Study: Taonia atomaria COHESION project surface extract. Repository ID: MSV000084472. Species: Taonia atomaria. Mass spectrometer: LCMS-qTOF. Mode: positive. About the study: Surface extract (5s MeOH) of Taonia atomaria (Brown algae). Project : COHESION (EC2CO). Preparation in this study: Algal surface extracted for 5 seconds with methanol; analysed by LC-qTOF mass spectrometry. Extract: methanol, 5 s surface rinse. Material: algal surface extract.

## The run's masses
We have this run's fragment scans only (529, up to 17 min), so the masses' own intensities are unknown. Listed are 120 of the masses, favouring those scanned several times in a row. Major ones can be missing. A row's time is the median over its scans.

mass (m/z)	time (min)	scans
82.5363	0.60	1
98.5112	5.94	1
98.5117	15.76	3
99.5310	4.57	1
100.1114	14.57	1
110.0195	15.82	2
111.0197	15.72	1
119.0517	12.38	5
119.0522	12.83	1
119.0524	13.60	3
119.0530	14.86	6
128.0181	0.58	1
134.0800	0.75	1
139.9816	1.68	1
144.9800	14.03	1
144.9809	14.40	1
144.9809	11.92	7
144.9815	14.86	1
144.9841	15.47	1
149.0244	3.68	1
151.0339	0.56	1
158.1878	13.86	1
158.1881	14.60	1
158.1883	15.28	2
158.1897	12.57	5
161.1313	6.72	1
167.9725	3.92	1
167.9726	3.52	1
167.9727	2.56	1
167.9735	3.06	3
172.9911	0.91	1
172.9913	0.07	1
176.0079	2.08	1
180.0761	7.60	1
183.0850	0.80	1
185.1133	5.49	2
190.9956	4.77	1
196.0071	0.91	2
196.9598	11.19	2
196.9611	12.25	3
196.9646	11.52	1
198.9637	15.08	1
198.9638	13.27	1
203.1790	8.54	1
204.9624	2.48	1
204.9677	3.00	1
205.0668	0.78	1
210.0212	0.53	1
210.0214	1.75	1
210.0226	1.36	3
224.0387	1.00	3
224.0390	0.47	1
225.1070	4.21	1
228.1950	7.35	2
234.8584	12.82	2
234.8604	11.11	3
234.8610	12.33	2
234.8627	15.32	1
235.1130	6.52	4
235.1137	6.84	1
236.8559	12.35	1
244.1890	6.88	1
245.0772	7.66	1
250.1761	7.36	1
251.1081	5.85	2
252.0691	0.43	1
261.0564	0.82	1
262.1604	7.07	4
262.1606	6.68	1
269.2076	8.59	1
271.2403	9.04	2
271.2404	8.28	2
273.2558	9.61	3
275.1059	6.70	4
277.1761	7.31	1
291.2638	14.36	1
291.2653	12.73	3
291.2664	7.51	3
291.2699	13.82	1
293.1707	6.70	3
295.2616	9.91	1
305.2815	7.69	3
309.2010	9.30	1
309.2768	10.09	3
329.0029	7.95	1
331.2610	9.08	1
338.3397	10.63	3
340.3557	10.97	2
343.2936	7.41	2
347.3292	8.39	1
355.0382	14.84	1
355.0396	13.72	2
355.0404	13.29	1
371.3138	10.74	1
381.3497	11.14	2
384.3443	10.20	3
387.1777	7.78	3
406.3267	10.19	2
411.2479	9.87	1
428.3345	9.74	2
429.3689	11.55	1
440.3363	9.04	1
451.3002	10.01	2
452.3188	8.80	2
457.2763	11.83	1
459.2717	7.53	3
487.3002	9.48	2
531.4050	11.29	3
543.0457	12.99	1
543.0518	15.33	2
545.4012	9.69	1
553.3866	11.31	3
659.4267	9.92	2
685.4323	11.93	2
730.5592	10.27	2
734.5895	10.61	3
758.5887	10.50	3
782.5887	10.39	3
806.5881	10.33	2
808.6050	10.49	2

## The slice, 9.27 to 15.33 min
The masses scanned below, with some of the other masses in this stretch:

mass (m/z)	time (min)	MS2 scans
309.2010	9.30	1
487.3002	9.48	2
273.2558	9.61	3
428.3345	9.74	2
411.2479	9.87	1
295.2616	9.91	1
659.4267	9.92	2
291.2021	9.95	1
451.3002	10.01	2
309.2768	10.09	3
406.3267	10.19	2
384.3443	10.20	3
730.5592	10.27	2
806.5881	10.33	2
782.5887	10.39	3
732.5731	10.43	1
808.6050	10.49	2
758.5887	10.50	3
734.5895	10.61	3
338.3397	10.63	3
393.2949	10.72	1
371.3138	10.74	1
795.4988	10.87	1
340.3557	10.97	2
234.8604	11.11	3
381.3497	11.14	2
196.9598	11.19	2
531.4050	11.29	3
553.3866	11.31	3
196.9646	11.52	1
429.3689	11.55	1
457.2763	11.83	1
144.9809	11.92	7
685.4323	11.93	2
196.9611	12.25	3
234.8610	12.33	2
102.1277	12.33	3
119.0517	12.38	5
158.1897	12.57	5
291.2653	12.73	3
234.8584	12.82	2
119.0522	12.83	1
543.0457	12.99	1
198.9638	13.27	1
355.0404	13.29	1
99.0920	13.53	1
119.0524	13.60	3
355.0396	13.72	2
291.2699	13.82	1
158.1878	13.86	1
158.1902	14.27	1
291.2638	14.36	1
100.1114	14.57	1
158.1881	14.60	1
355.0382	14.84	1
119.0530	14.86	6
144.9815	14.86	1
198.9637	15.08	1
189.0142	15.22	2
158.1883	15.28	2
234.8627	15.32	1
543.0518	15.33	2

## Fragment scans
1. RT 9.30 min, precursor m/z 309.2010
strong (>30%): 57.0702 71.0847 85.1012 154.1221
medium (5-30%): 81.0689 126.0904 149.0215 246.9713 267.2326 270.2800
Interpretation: Fragments with one fitting formula: 85.1012 C6H13+, 71.0847 C5H11+, 57.0702 C4H9+.

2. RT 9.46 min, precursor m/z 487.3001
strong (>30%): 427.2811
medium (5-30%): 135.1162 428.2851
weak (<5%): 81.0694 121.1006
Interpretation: Ion C27H44NaO6+, likely [M+Na]+ of C27H44O6; structure open. A better scan would help confirm this.
Annotated peaks: 81.0694: C6H9+; 121.1006: C9H13+; 135.1162: C10H15+; 427.2811: C25H40NaO4+ loss of C2H4O2

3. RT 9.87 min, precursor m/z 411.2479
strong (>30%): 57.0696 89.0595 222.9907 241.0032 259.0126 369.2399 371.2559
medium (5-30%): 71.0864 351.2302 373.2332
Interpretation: Best ion formula, uncertain: C24H36NaO4+.
Annotated peaks: 57.0696: C4H9+; 71.0864: C5H11+; 351.2302: C22H32NaO2+ loss of C2H4O2; 369.2399: C22H34NaO3+ loss of C2H2O; 373.2332: C21H34NaO4+ loss of C3H2

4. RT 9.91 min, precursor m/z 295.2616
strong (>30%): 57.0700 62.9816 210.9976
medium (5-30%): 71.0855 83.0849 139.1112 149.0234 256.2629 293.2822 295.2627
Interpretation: Fragments with one fitting formula: 83.0849 C6H11+, 71.0855 C5H11+, 57.0700 C4H9+.

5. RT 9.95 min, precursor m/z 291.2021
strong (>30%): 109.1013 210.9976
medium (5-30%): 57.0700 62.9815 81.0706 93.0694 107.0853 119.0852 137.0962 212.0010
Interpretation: Fragments with one fitting formula: 107.0853 C8H11+, 93.0694 C7H9+, 81.0706 C6H9+, 57.0700 C4H9+.

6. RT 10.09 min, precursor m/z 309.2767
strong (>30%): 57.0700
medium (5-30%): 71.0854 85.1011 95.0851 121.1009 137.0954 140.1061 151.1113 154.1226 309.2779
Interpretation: Ion C20H37O2+, likely [M+H]+ of C20H36O2; structure open.
Annotated peaks: 57.0700: C4H9+; 71.0854: C5H11+; 85.1011: C6H13+; 95.0851: C7H11+; 121.1009: C9H13+ loss of C11H24O2; 137.0954: C9H13O+ loss of C11H24O; 151.1113: C10H15O+ loss of C10H22O; 309.2779: C20H37O2+ (precursor)

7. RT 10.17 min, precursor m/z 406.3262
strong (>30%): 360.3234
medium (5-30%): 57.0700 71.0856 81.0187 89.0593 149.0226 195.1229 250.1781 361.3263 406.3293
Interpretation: Ion formula C25H44NO3+; adduct and structure open. A better scan would help confirm this.

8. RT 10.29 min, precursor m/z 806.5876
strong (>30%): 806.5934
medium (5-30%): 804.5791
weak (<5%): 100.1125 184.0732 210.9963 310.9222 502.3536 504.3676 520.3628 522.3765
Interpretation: Best ion formula, uncertain: C50H80NO7+. A better scan would help confirm this.

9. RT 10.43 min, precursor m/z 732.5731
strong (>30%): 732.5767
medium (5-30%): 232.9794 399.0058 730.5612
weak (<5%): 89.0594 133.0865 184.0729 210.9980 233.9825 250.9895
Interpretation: Fragments with one fitting formula: 133.0865 C6H13O3+, 89.0594 C4H9O2+.

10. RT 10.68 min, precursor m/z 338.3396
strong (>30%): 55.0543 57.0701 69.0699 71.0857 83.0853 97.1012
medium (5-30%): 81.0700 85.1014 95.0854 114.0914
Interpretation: Probably FA 22:1 amide, C22H43NO, as [M+H]+. A better scan would help confirm this.
Annotated peaks: 55.0543: C4H7+; 57.0701: C4H9+; 69.0699: C5H9+; 71.0857: C5H11+; 81.0700: C6H9+; 83.0853: C6H11+; 85.1014: C6H13+; 95.0854: C7H11+; 97.1012: C7H13+; 114.0914: C6H12NO+

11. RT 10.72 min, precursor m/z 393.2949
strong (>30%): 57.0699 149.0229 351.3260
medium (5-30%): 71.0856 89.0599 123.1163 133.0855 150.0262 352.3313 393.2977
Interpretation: Best ion formula, uncertain: C22H42NaO4+.

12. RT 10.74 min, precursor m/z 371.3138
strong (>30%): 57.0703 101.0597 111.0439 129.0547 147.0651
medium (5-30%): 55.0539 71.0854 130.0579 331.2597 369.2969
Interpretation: Formula C22H42O4, ion [M+H]+. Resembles Di(2-ethylhexyl) adipate (CCCCC(CC)COC(=O)CCCCC(=O)OCC(CC)CCCC) but not peak for peak; possibly an isomer. Class: Fatty Acyls.
Annotated peaks: 55.0539: C4H7+; 57.0703: C4H9+; 71.0854: C5H11+; 101.0597: C5H9O2+; 111.0439: C6H7O2+; 129.0547: C6H9O3+; 147.0651: C6H11O4+

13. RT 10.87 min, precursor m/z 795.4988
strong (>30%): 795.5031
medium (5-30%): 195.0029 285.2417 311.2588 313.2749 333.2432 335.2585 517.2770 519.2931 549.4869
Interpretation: No annotation.

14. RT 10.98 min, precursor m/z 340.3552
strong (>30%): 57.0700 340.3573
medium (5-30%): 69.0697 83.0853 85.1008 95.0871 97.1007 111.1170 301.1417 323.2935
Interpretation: Ranked ion formulas (unconfirmed): C22H46NO+ 0.75. The first would be C22H45NO as [M+H]+. Under C22H46NO+: fragments: 111.1170 C8H15+, 97.1007 C7H13+, 85.1008 C6H13+, 83.0853 C6H11+, 69.0697 C5H9+, 57.0700 C4H9+.

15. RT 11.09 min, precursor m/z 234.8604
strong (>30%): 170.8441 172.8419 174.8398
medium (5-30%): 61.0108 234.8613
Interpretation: Likely inorganic or metal-containing ion.

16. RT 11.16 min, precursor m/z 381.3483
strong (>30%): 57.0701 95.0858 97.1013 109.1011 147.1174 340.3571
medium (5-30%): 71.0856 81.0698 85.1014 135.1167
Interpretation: Best ion formula, uncertain: C28H45+. This spectrum alone may not be enough to confirm it.
Annotated peaks: 57.0701: C4H9+; 71.0856: C5H11+; 81.0698: C6H9+; 85.1014: C6H13+; 95.0858: C7H11+; 97.1013: C7H13+; 109.1011: C8H13+; 135.1167: C10H15+; 147.1174: C11H15+

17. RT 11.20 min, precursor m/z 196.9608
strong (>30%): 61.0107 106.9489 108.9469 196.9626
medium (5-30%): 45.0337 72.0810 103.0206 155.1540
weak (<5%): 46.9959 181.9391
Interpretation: Unassigned.

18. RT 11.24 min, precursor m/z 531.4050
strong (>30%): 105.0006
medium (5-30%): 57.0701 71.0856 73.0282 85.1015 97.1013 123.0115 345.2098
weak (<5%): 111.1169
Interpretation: [M+H]+ of C30H58O5S; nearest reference CCCCCCCCCCCCOC(=O)CCSCCC(=O)OCCCCCCC(O)CCCCC, or a close isomer. The spectrum does not place double bonds or branches. Compound class: Organic acids and derivatives / Carboxylic acids and derivatives.
Annotated peaks: 71.0856: C5H11+; 73.0282: C3H5O2+; 85.1015: C6H13+; 97.1013: C7H13+; 105.0006: C3H5O2S+; 111.1169: C8H15+; 123.0115: C3H7O3S+; 345.2098: C18H33O4S+ loss of C12H26O

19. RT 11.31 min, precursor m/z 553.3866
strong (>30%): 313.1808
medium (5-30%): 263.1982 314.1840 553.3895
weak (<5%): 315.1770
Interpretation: Appears at about the same time as scan 18, and the two masses fit one molecule, C30H58O5S, as [M+H]+ there and [M+Na]+ here. That would make the ion C30H58NaO5S+.
Annotated peaks: 263.1982: C15H28NaO2+; 313.1808: C15H30NaO3S+; 553.3895: C30H58NaO5S+ (precursor)
Candidates for C30H58O5S [M+Na]+, with the chance of each: Didodecyl 3,3'-sulphinylbispropionate, CCCCCCCCCCCCOC(=O)CC[S+]([O-])CCC(=O)OCCCCCCCCCCCC: 0.37; not listed: 0.63

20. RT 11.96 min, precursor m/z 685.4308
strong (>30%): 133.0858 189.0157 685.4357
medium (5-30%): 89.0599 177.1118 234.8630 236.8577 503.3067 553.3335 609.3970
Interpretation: Best ion formula, uncertain: C42H63NaO4P+. Another ion of the same compound would help confirm this.

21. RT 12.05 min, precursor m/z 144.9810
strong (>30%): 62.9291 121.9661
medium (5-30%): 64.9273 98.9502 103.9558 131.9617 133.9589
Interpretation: Likely inorganic or metal-containing ion.

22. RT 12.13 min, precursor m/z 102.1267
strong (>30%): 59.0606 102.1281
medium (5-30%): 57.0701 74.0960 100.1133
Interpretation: Ion formula C6H16N+; adduct and structure open. A better scan would help confirm this. Some main peaks are unassigned, so the spectrum may be mixed.

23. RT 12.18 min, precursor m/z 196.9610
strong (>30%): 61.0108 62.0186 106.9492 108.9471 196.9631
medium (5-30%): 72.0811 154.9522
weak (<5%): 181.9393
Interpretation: Best ion formula, uncertain: C5H10BrOS+.
Annotated peaks: 61.0108: C2H5S+ loss of C3H5BrO; 106.9492: C2H4Br+ loss of C3H6OS; 154.9522: C3H8BrS+ loss of C2H2O; 196.9631: C5H10BrOS+ (precursor)
Candidates for C5H10BrOS [M]+, with the chance of each: C[S+](C)CC(=O)CBr (in silico): 0.05; CC(Br)C(=O)[S+](C)C (in silico): 0.04; CC(=O)C(Br)[S+](C)C (in silico): 0.03; not listed: 0.88

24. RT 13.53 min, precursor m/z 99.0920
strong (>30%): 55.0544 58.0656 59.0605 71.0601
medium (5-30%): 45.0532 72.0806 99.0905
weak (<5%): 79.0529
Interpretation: Ion formula C5H11N2+; adduct and structure open.
Annotated peaks: 55.0544: C4H7+ loss of CH4N2; 58.0656: C3H8N+ loss of C2H3N; 59.0605: C2H7N2+ loss of C3H4; 71.0601: C3H7N2+ loss of C2H4; 72.0806: C4H10N+ loss of HCN; 99.0905: C5H11N2+ (precursor)

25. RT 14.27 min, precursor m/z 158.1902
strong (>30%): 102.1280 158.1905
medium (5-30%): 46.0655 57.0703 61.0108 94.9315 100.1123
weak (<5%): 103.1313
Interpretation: Ion C10H24N+, likely [M+H]+ of C10H23N; structure open. Class: Organonitrogen compounds.
Annotated peaks: 46.0655: C2H8N+ loss of C8H16; 57.0703: C4H9+ loss of C6H15N; 100.1123: C6H14N+ loss of C4H10; 102.1280: C6H16N+ loss of C4H8; 158.1905: C10H24N+ (precursor)
Candidates for C10H23N [M+H]+, with the chance of each: N-butyl-N-ethylbutan-1-amine, CCCCN(CC)CCCC: 0.06; N,N-dipropylbutan-1-amine, CCCCN(CCC)CCC: 0.04; not listed: 0.90

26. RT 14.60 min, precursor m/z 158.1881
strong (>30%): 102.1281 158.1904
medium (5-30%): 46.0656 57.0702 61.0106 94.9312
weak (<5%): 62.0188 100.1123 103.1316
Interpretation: Ion C10H24N+, likely [M+H]+ of C10H23N; structure open. Class: Organonitrogen compounds.
Annotated peaks: 46.0656: C2H8N+ loss of C8H16; 57.0702: C4H9+ loss of C6H15N; 100.1123: C6H14N+ loss of C4H10; 102.1281: C6H16N+ loss of C4H8; 158.1904: C10H24N+ (precursor)
Candidates for C10H23N [M+H]+, with the chance of each: N-butyl-N-ethylbutan-1-amine, CCCCN(CC)CCCC: 0.06; N,N-dipropylbutan-1-amine, CCCCN(CCC)CCC: 0.04; not listed: 0.90

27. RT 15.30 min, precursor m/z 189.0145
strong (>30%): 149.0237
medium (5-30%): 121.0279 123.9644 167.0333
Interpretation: Ion C8H6NaO4+, likely [M+Na]+ of C8H6O4; structure open.
Annotated peaks: 121.0279: C7H5O2+ loss of CHNaO2; 149.0237: C8H5O3+ loss of HNaO
Candidates for C8H6O4 [M+Na]+, with the chance of each: Terephthalic acid, O=C(O)c1ccc(C(=O)O)cc1: 0.38; Piperonylic Acid, O=C(O)c1ccc2c(c1)OCO2: 0.03; 3-(5-formylfuran-2-yl)prop-2-enoic acid, O=Cc1ccc(C=CC(=O)O)o1: 0.03; not listed: 0.56

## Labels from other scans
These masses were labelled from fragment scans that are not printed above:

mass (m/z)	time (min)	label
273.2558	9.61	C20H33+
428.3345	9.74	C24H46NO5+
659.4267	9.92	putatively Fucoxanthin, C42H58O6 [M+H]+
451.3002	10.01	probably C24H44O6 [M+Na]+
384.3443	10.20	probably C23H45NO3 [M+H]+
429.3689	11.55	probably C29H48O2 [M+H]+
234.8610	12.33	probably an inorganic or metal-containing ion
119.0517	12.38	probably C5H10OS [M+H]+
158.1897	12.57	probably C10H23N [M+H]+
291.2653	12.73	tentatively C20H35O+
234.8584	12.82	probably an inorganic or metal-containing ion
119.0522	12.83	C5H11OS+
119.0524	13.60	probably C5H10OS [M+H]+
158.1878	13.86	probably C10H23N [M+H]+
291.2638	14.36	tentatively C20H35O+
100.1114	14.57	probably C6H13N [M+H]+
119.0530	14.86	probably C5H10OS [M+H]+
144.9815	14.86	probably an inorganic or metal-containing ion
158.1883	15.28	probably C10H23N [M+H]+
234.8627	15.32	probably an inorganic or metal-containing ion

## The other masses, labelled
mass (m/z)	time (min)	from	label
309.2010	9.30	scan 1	unknown
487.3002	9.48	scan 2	probably C27H44O6 [M+Na]+
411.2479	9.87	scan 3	tentatively C24H36NaO4+
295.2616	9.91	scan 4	unknown
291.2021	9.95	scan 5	unknown
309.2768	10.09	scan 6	probably C20H36O2 [M+H]+
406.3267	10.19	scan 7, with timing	probably C25H44NO3+, though it may just be [M+Na]+ of the molecule that gives 384.3443 (C23H45NO3)
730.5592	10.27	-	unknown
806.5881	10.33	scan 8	tentatively C50H80NO7+
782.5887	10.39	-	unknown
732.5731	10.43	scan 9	unknown
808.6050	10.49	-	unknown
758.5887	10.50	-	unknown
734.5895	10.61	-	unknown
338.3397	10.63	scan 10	likely FA 22:1 amide, C22H43NO [M+H]+, usually a lab contaminant
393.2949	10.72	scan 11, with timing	probably [M+Na]+ of the molecule that gives 371.3138 (tentatively Di(2-ethylhexyl) adipate or an isomer), usually a lab contaminant
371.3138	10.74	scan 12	tentatively Di(2-ethylhexyl) adipate or an isomer, C22H42O4 [M+H]+, usually a lab contaminant
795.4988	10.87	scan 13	unknown
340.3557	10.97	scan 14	unknown
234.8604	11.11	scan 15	probably an inorganic or metal-containing ion
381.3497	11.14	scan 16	tentatively C28H45+
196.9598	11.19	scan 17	unknown
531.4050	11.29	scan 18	tentatively CCCCCCCCCCCCOC(=O)CCSCCC(=O)OCCCCCCC(O)CCCCC or an isomer, C30H58O5S [M+H]+, usually a lab contaminant
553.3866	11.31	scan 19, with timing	probably [M+Na]+ of the molecule that gives 531.4050 (tentatively CCCCCCCCCCCCOC(=O)CCSCCC(=O)OCCCCCCC(O)CCCCC or an isomer), usually a lab contaminant
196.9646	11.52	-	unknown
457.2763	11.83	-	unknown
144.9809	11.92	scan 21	probably an inorganic or metal-containing ion
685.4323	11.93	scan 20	tentatively C42H63NaO4P+
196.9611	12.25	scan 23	tentatively C5H10BrOS+
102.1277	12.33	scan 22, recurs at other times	probably C6H16N+ (the spectrum may be mixed) (perhaps background, or a peak's tail)
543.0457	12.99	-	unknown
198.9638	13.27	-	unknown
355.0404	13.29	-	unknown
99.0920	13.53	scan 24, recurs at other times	C5H11N2+ (perhaps background, or a peak's tail)
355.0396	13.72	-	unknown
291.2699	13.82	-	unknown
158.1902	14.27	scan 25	probably C10H23N [M+H]+
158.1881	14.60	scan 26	probably C10H23N [M+H]+
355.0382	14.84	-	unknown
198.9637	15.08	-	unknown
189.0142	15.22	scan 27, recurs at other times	probably C8H6O4 [M+Na]+ (perhaps background, or a peak's tail)
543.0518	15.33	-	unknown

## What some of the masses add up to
- At 10.74 min, 2 masses probably come from one molecule, tentatively Di(2-ethylhexyl) adipate or an isomer (C22H42O4), usually a lab contaminant: 371.3138 [M+H]+ and 393.2949 [M+Na]+.
- At 11.29 min, 2 masses probably come from one molecule, tentatively CCCCCCCCCCCCOC(=O)CCSCCC(=O)OCCCCCCC(O)CCCCC or an isomer (C30H58O5S), usually a lab contaminant: 531.4050 [M+H]+ and 553.3866 [M+Na]+.